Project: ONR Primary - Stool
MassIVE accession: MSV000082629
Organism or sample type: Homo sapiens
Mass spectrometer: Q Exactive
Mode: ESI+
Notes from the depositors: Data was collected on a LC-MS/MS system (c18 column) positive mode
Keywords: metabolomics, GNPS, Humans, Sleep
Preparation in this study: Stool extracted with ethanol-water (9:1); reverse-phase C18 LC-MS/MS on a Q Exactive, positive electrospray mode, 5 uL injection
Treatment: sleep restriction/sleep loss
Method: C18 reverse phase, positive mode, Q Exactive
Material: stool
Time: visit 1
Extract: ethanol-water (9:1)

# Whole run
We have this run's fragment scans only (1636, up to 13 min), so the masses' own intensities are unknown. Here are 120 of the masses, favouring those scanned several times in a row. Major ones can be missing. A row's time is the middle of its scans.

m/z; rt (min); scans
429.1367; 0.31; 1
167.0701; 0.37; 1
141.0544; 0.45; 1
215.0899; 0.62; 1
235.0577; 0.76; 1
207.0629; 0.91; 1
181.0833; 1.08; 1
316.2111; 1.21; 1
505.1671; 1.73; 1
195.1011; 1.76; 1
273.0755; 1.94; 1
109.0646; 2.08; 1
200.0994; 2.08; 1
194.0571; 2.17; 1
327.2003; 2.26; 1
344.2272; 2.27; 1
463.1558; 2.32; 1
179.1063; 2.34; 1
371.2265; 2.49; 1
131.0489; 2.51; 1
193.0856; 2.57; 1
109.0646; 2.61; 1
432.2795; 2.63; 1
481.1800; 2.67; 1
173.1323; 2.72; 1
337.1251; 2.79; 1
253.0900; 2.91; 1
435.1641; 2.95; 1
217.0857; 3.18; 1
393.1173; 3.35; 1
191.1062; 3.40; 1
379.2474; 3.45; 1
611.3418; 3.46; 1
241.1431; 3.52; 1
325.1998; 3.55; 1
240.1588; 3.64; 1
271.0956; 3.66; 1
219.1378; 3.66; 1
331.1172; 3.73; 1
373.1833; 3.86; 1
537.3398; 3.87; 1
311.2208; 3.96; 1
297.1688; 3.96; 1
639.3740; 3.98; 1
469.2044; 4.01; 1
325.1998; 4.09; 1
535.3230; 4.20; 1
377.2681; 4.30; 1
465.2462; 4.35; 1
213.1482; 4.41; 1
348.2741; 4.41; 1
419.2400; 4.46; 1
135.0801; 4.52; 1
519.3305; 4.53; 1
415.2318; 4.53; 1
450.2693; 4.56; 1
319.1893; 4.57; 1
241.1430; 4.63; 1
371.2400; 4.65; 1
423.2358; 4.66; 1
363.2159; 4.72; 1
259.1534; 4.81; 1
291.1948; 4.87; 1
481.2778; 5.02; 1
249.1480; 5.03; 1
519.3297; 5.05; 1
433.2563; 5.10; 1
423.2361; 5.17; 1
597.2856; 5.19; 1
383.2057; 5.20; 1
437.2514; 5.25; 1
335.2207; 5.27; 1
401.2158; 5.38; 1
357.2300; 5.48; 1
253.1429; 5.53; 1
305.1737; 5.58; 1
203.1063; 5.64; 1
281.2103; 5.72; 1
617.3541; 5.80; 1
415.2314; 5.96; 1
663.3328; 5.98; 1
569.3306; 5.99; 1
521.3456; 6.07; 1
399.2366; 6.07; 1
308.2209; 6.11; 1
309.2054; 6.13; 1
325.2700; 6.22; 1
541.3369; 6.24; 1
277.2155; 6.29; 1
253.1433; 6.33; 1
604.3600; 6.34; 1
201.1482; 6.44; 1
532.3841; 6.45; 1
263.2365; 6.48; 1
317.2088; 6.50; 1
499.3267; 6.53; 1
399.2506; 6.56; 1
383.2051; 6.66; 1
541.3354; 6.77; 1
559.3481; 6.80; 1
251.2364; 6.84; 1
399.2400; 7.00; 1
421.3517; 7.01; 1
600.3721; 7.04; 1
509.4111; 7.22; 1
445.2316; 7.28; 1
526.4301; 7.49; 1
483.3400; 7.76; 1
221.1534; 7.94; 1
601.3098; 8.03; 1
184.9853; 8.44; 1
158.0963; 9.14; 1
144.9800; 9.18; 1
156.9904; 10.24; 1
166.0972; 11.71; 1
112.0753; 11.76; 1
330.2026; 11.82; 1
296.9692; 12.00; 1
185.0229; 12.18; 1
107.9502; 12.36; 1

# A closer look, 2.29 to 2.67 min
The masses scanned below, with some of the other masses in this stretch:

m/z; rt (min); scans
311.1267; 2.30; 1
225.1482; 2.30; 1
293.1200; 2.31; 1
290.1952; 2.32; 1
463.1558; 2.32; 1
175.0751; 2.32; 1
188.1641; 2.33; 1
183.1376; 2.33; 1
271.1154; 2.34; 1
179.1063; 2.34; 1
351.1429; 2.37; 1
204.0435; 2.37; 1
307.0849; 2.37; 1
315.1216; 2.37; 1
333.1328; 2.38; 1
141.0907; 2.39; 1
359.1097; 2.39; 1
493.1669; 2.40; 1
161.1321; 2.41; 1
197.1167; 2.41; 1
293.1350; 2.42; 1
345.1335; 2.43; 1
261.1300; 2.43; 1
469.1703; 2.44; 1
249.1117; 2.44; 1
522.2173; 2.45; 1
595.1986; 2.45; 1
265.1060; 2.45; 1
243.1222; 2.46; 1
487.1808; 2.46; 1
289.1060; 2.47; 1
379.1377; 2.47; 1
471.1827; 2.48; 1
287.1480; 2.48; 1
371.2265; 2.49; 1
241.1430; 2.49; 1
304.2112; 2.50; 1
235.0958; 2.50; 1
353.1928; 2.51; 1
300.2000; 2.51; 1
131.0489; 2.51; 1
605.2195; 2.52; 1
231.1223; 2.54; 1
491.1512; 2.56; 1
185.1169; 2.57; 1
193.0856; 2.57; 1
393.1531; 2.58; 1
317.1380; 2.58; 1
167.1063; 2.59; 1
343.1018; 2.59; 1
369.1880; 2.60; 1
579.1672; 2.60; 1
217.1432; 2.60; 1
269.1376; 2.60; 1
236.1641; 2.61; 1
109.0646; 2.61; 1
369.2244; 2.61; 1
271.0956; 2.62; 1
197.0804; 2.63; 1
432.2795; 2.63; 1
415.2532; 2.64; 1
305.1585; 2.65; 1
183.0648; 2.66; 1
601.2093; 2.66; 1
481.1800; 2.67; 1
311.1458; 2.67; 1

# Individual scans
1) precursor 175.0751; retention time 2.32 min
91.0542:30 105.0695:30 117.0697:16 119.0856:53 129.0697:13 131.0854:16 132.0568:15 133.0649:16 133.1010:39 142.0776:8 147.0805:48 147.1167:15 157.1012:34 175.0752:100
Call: Assigned ions: 147.0805 C10H11O+, 119.0856 C9H11+. The ion is C11H11O2+. Confidence 0.99.

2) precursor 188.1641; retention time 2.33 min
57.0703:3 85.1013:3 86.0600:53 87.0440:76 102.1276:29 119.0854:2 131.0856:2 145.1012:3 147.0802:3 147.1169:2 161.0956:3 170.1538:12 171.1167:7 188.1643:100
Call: Fragment formulas: 87.0440 C4H7O2+, 86.0600 C4H8NO+. C10H22NO2+; most likely C10H21NO2 as [M+H]+. No structure assigned. Confidence 0.99. Class: Carboxylic acids and derivatives.
Ranked candidates for C10H21NO2 [M+H]+:
  0.48 4-(hexylamino)butanoic acid, CCCCCCNCCCC(=O)O
  0.52 something else

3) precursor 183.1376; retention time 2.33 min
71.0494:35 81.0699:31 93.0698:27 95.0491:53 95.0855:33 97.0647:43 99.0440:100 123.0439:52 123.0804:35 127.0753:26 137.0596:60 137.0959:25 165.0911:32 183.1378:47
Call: Fragment formulas: 99.0440 C5H7O2+, 95.0491 C6H7O+. The ion is C11H19O2+. Confidence 1.00.

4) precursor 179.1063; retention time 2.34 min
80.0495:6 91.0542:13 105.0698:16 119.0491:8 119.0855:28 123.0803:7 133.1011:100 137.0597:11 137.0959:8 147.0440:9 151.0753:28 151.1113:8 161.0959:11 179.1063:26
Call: C11H15O2+; most likely C11H14O2 as [M+H]+. No structure assigned. Confidence 0.75.
Ranked candidates:
  0.19 Loliolide, CC1(C)CC(O)CC2(C)OC(=O)C=C12 as [M+H-H2O]+
  0.04 4a,7-dimethyl-6,8a-dihydro-5H-chromen-2-one, CC1=CC2OC(=O)C=CC2(C)CC1 as [M+H]+
  0.77 something else

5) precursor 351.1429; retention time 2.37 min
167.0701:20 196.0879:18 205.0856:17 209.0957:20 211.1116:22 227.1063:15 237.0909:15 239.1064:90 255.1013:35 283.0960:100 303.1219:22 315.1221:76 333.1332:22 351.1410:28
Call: The ion is C18H23O7+. Another ion of the same compound would help confirm this. Confidence 0.92.

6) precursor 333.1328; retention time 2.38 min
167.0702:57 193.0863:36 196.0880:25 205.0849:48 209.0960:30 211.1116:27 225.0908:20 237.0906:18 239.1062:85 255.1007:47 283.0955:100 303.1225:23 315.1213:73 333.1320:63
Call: Assigned product ions: 283.0955 C17H15O4+, 239.1062 C16H15O2+. The ion is C18H21O6+. Confidence 0.98.

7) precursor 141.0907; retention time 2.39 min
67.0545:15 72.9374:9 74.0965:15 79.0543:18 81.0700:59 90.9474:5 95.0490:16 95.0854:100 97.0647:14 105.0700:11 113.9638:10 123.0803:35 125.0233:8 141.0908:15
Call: Fragment formulas: 97.0647 C6H9O+, 95.0854 C7H11+, 95.0490 C6H7O+, 81.0700 C6H9+, 79.0543 C6H7+, 67.0545 C5H7+. The ion is C8H13O2+. Confidence 1.00.

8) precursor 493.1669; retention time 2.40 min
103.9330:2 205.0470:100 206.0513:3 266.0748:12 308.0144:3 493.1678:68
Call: C22H30NaO11+; most likely C22H30O11 as [M+Na]+. No structure assigned. Confidence 0.95.
Ranked candidates for C22H30O11 [M+Na]+:
  0.18 COc1cc(C(O)C(CO)Oc2c(OC)cc(C(O)C(O)CO)cc2OC)cc(OC)c1O (in silico)
  0.82 something else

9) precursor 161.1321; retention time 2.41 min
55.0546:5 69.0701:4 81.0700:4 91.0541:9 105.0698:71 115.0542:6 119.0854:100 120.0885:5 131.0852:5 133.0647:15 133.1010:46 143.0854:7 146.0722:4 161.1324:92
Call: Fragments: 119.0854 C9H11+, 105.0698 C8H9+. The ion is C12H17+. Confidence 1.00.
Ranked candidates for C12H18O [M+H-H2O]+:
  0.06 1-ethenyl-2-methyl-5-prop-1-en-2-ylcyclohex-2-en-1-ol, C=CC1(O)CC(C(=C)C)CC=C1C
  0.04 3-(6,6-dimethyl-2-bicyclo[3.1.1]hept-2-enyl)prop-2-en-1-ol, CC1(C)C2CC=C(C=CCO)C1C2
  0.90 something else

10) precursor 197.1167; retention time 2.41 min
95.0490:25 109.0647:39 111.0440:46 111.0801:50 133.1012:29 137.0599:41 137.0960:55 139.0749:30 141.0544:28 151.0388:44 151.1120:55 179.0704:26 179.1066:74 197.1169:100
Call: Assigned ions: 179.1066 C11H15O2+, 151.1120 C10H15O+, 137.0960 C9H13O+, 111.0801 C7H11O+. The ion is C11H17O3+. Confidence 0.99.

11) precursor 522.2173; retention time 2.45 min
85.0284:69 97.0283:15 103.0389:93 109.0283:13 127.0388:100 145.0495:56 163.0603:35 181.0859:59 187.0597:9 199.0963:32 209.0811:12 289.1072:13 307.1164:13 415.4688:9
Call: Peaks explained: 127.0388 C6H7O3+, 103.0389 C4H7O3+, 85.0284 C4H5O2+. C22H36NO13+; most likely C22H32O13 as [M+NH4]+. No structure assigned. Confidence 0.97.

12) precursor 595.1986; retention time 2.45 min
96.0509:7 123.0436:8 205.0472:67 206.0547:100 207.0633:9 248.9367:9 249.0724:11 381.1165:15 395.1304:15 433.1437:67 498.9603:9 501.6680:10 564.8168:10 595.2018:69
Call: Assigned product ions: 395.1304 C17H24NaO9+, 249.0724 C11H14NaO5+, 207.0633 C9H12NaO4+, 205.0472 C9H10NaO4+. C26H36NaO14+; most likely C26H36O14 as [M+Na]+. No structure assigned. Confidence 0.97. Class: Lignan glycosides.
Ranked candidates for C26H36O14 [M+Na]+:
  0.20 COc1cc(CO)cc(OC)c1OC(CO)C(O)c1cc(OC)c(OC2OC(CO)C(O)C(O)C2O)c(OC)c1 (in silico)
  0.80 something else

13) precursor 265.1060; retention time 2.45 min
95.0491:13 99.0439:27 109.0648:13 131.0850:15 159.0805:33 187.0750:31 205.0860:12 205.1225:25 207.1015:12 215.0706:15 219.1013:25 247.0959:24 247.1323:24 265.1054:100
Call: Fragments: 219.1013 C13H15O3+, 187.0750 C12H11O2+, 159.0805 C11H11O+, 99.0439 C5H7O2+. The ion is C14H17O5+. Confidence 0.93.

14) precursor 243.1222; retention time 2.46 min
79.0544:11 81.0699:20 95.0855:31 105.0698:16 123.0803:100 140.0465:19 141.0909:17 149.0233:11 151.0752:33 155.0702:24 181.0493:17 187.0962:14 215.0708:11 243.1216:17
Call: Assigned ions: 155.0702 C8H11O3+, 151.0752 C9H11O2+, 95.0855 C7H11+, 81.0699 C6H9+. The ion is C12H19O5+. Confidence 0.99.

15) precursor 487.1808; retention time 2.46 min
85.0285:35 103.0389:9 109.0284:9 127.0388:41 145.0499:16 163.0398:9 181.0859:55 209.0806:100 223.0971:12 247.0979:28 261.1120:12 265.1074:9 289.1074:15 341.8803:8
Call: Comes out with scan 11, and together they fit one molecule, C22H32O13, as [M+NH4]+ there and [M+H-H2O]+ here. So this ion is probably C22H31O12+.

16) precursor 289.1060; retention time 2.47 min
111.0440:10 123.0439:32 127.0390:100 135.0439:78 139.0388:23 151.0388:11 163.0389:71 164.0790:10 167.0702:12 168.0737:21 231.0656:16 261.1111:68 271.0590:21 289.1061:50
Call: Mass differences fit CO to 261.1111. Ion formula probably C16H17O5+. Another ion of the same compound would help confirm this. Confidence 0.57.

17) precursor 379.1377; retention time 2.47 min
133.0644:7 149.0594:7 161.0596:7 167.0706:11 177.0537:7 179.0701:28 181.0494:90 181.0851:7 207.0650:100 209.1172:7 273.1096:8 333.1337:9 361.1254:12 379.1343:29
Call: Assigned product ions: 207.0650 C11H11O4+, 181.0494 C9H9O4+. C19H23O8+; most likely C19H22O8 as [M+H]+. No structure assigned. Confidence 0.93.
Ranked candidates for C19H22O8 [M+H]+:
  0.09 COc1cc(C(=O)C(CO)c2cc(OC)c(O)c(OC)c2)cc(OC)c1O
  0.07 COc1cc(C(=O)C(CO)Oc2c(OC)cccc2OC)cc(OC)c1O
  0.84 something else

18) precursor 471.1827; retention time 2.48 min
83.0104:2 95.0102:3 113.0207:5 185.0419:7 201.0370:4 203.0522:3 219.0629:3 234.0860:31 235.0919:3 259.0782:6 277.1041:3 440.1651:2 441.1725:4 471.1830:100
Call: Fragments: 259.0782 C9H16NaO7+, 185.0419 C6H10NaO5+. C20H32NaO11+; most likely C20H32O11 as [M+Na]+. No structure assigned. Confidence 1.00.
Ranked candidates for C20H32O11 [M+Na]+:
  0.19 COc1cc(CCCO)cc(OC)c1OC(CO)COC1OC(CO)C(O)C(O)C1O (in silico)
  0.13 COc1cc(OC(CO)COC2OC(CO)C(O)C(O)C2O)c(OC)cc1CCCO
  0.68 something else

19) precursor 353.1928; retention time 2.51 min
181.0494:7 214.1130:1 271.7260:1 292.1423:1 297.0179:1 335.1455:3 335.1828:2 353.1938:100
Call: Mass differences fit H2O to 335.1828. Ion formula probably C17H30NaO6+. This scan alone may not settle the call. Confidence 0.69.

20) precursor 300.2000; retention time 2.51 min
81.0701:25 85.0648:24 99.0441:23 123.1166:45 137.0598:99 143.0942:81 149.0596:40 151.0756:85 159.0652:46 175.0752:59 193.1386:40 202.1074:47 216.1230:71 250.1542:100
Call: Low-mass fragments fit 123.1166 C9H15+, 99.0441 C5H7O2+, 85.0648 C5H9O+, 81.0701 C6H9+.

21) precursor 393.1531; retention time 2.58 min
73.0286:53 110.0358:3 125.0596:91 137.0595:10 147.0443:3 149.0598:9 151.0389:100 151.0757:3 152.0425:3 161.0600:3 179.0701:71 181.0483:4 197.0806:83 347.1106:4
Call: Peaks explained: 197.0806 C10H13O4+, 179.0701 C10H11O3+, 151.0389 C8H7O3+, 137.0595 C8H9O2+, 125.0596 C7H9O2+, 73.0286 C3H5O2+. The ion is C20H25O8+. Confidence 1.00.

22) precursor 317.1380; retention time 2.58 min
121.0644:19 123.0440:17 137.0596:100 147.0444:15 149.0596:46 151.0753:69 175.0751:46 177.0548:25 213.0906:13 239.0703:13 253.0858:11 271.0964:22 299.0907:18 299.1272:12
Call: Assigned product ions: 271.0964 C16H15O4+, 177.0548 C10H9O3+, 175.0751 C11H11O2+, 151.0753 C9H11O2+, 149.0596 C9H9O2+, 137.0596 C8H9O2+. The ion is C18H21O5+. Confidence 1.00.

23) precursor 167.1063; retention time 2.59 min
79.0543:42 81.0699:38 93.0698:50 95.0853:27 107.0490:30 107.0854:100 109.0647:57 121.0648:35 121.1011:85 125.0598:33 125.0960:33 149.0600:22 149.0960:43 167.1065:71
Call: Fragments: 149.0960 C10H13O+, 109.0647 C7H9O+, 107.0854 C8H11+, 93.0698 C7H9+, 81.0699 C6H9+, 79.0543 C6H7+. The ion is C10H15O2+. Confidence 1.00.

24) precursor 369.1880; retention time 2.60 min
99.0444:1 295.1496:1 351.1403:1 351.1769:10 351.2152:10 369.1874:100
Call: Mass differences fit H2O to 351.1769. Ion formula probably C17H30NaO7+. Another ion of the same compound would help confirm this.

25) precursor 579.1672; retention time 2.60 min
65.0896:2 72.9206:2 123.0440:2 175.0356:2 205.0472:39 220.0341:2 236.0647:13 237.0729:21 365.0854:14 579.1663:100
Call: Assigned ions: 365.0854 C17H17O9+, 237.0729 C10H14NaO5+, 205.0472 C9H10NaO4+, 175.0356 C8H8NaO3+, 123.0440 C7H7O2+. C25H32NaO14+; most likely C25H32O14 as [M+Na]+. No structure assigned. Confidence 0.99.
Ranked candidates for C25H32O14 [M+Na]+:
  0.15 COc1cc(C(O)C(O)CO)ccc1OC1OC(COC(=O)c2cc(OC)c(O)c(OC)c2)C(O)C(O)C1O (in silico)
  0.03 COc1cc(C(=O)OCC2OC(Oc3c(OC)cc(C(O)CO)cc3OC)C(O)C(O)C2O)cc(OC)c1O (in silico)
  0.82 something else

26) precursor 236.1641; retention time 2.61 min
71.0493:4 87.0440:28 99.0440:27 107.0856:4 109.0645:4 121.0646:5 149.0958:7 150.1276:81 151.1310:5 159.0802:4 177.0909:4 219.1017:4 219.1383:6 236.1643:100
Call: Fragments: 150.1276 C10H16N+, 149.0958 C10H13O+, 99.0440 C5H7O2+, 87.0440 C4H7O2+. The ion is C14H22NO2+. Confidence 0.99.

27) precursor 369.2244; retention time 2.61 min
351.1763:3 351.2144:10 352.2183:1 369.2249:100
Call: C18H34NaO6+; most likely C18H34O6 as [M+Na]+. No structure assigned. Confidence 0.99.
Ranked candidates for C18H34O6 [M+Na]+:
  0.14 Phloionic acid, O=C(O)CCCCCCCC(O)C(O)CCCCCCCC(=O)O
  0.03 13-(2,3-dihydroxycyclopentyl)-6,7-dihydroxytridecanoic acid, O=C(O)CCCCC(O)C(O)CCCCCCC1CCC(O)C1O
  0.83 something else

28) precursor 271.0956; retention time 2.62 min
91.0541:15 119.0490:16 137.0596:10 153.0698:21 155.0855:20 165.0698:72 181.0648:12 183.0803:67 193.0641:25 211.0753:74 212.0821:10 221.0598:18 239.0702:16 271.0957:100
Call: Peaks explained: 211.0753 C14H11O2+, 165.0698 C13H9+. The ion is C16H15O4+. Confidence 1.00.

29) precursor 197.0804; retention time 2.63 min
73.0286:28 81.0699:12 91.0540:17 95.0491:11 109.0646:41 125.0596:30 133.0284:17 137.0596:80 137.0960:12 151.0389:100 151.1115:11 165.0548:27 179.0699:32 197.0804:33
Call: Assigned ions: 179.0699 C10H11O3+, 151.0389 C8H7O3+, 137.0596 C8H9O2+, 109.0646 C7H9O+. The ion is C10H13O4+. Confidence 0.93.

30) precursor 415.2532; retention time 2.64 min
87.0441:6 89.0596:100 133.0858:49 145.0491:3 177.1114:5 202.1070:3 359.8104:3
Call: Assigned product ions: 177.1114 C8H17O4+, 133.0858 C6H13O3+, 89.0596 C4H9O2+, 87.0441 C4H7O2+. [M+H]+ of C18H38O10: Nonaethylene glycol, OCCOCCOCCOCCOCCOCCOCCOCCOCCO. Confidence 0.92.
Ranked candidates for C18H38O10 [M+H]+:
  0.92 Nonaethylene glycol, OCCOCCOCCOCCOCCOCCOCCOCCOCCO
  0.08 something else

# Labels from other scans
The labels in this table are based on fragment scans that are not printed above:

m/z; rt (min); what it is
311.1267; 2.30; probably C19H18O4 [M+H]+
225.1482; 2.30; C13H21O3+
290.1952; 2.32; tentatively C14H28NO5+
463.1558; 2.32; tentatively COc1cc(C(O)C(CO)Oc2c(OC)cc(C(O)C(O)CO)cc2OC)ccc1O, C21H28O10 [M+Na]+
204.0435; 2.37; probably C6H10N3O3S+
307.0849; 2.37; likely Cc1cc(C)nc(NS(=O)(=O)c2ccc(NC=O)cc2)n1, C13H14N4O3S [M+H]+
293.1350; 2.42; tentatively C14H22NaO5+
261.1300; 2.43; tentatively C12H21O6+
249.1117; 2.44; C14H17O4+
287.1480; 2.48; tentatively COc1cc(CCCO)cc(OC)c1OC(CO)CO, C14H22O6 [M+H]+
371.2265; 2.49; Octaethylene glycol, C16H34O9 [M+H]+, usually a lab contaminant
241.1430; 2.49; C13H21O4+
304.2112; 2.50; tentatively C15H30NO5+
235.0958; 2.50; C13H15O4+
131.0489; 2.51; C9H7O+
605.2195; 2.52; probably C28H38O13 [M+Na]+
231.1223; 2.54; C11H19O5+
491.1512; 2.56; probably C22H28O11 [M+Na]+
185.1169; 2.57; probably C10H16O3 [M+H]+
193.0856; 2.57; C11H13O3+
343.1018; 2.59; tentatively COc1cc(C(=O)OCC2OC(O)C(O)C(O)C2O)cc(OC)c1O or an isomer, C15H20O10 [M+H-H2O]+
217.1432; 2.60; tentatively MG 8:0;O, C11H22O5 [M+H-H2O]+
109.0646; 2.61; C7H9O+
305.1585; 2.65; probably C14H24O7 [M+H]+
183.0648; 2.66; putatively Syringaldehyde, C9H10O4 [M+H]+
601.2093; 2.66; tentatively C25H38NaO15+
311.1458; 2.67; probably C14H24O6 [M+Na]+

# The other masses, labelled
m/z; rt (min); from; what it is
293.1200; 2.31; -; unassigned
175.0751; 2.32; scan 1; C11H11O2+
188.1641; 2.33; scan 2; probably C10H21NO2 [M+H]+
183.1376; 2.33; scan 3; C11H19O2+
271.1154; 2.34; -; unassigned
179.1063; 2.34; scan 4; probably C11H14O2 [M+H]+
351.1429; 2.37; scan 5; probably C18H23O7+
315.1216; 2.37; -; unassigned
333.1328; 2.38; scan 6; C18H21O6+
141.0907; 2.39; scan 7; C8H13O2+
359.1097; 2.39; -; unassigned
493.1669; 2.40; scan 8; probably C22H30O11 [M+Na]+
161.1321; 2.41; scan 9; C12H17+
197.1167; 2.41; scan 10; C11H17O3+
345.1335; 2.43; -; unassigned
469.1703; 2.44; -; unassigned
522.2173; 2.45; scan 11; probably C22H32O13 [M+NH4]+
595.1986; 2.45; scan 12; probably C26H36O14 [M+Na]+
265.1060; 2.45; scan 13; C14H17O5+
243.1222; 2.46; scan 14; C12H19O5+
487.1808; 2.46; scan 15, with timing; probably [M+H-H2O]+ of the molecule that gives 522.2173 (C22H32O13)
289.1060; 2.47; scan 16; tentatively C16H17O5+
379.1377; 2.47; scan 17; probably C19H22O8 [M+H]+
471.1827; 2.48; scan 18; probably C20H32O11 [M+Na]+
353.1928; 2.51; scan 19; tentatively C17H30NaO6+
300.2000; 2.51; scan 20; unassigned
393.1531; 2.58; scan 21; C20H25O8+
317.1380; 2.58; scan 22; C18H21O5+
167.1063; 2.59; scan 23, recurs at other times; C10H15O2+ (perhaps background, or a peak's tail)
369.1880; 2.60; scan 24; tentatively C17H30NaO7+
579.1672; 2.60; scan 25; probably C25H32O14 [M+Na]+
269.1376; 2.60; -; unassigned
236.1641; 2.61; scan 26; C14H22NO2+
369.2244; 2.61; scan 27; probably C18H34O6 [M+Na]+
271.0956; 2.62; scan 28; C16H15O4+
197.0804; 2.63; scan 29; C10H13O4+
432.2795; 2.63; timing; probably [M+NH4]+ of the molecule that gives 415.2532 (Nonaethylene glycol), usually a lab contaminant
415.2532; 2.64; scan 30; Nonaethylene glycol, C18H38O10 [M+H]+, usually a lab contaminant
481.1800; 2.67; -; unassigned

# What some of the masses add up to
- At 2.45 min, 2 masses probably come from one molecule, C22H32O13: 522.2173 [M+NH4]+ and 487.1808 [M+H-H2O]+.
- At 2.64 min, 2 masses probably come from one molecule, Nonaethylene glycol (C18H38O10), usually a lab contaminant: 415.2532 [M+H]+ and 432.2795 [M+NH4]+.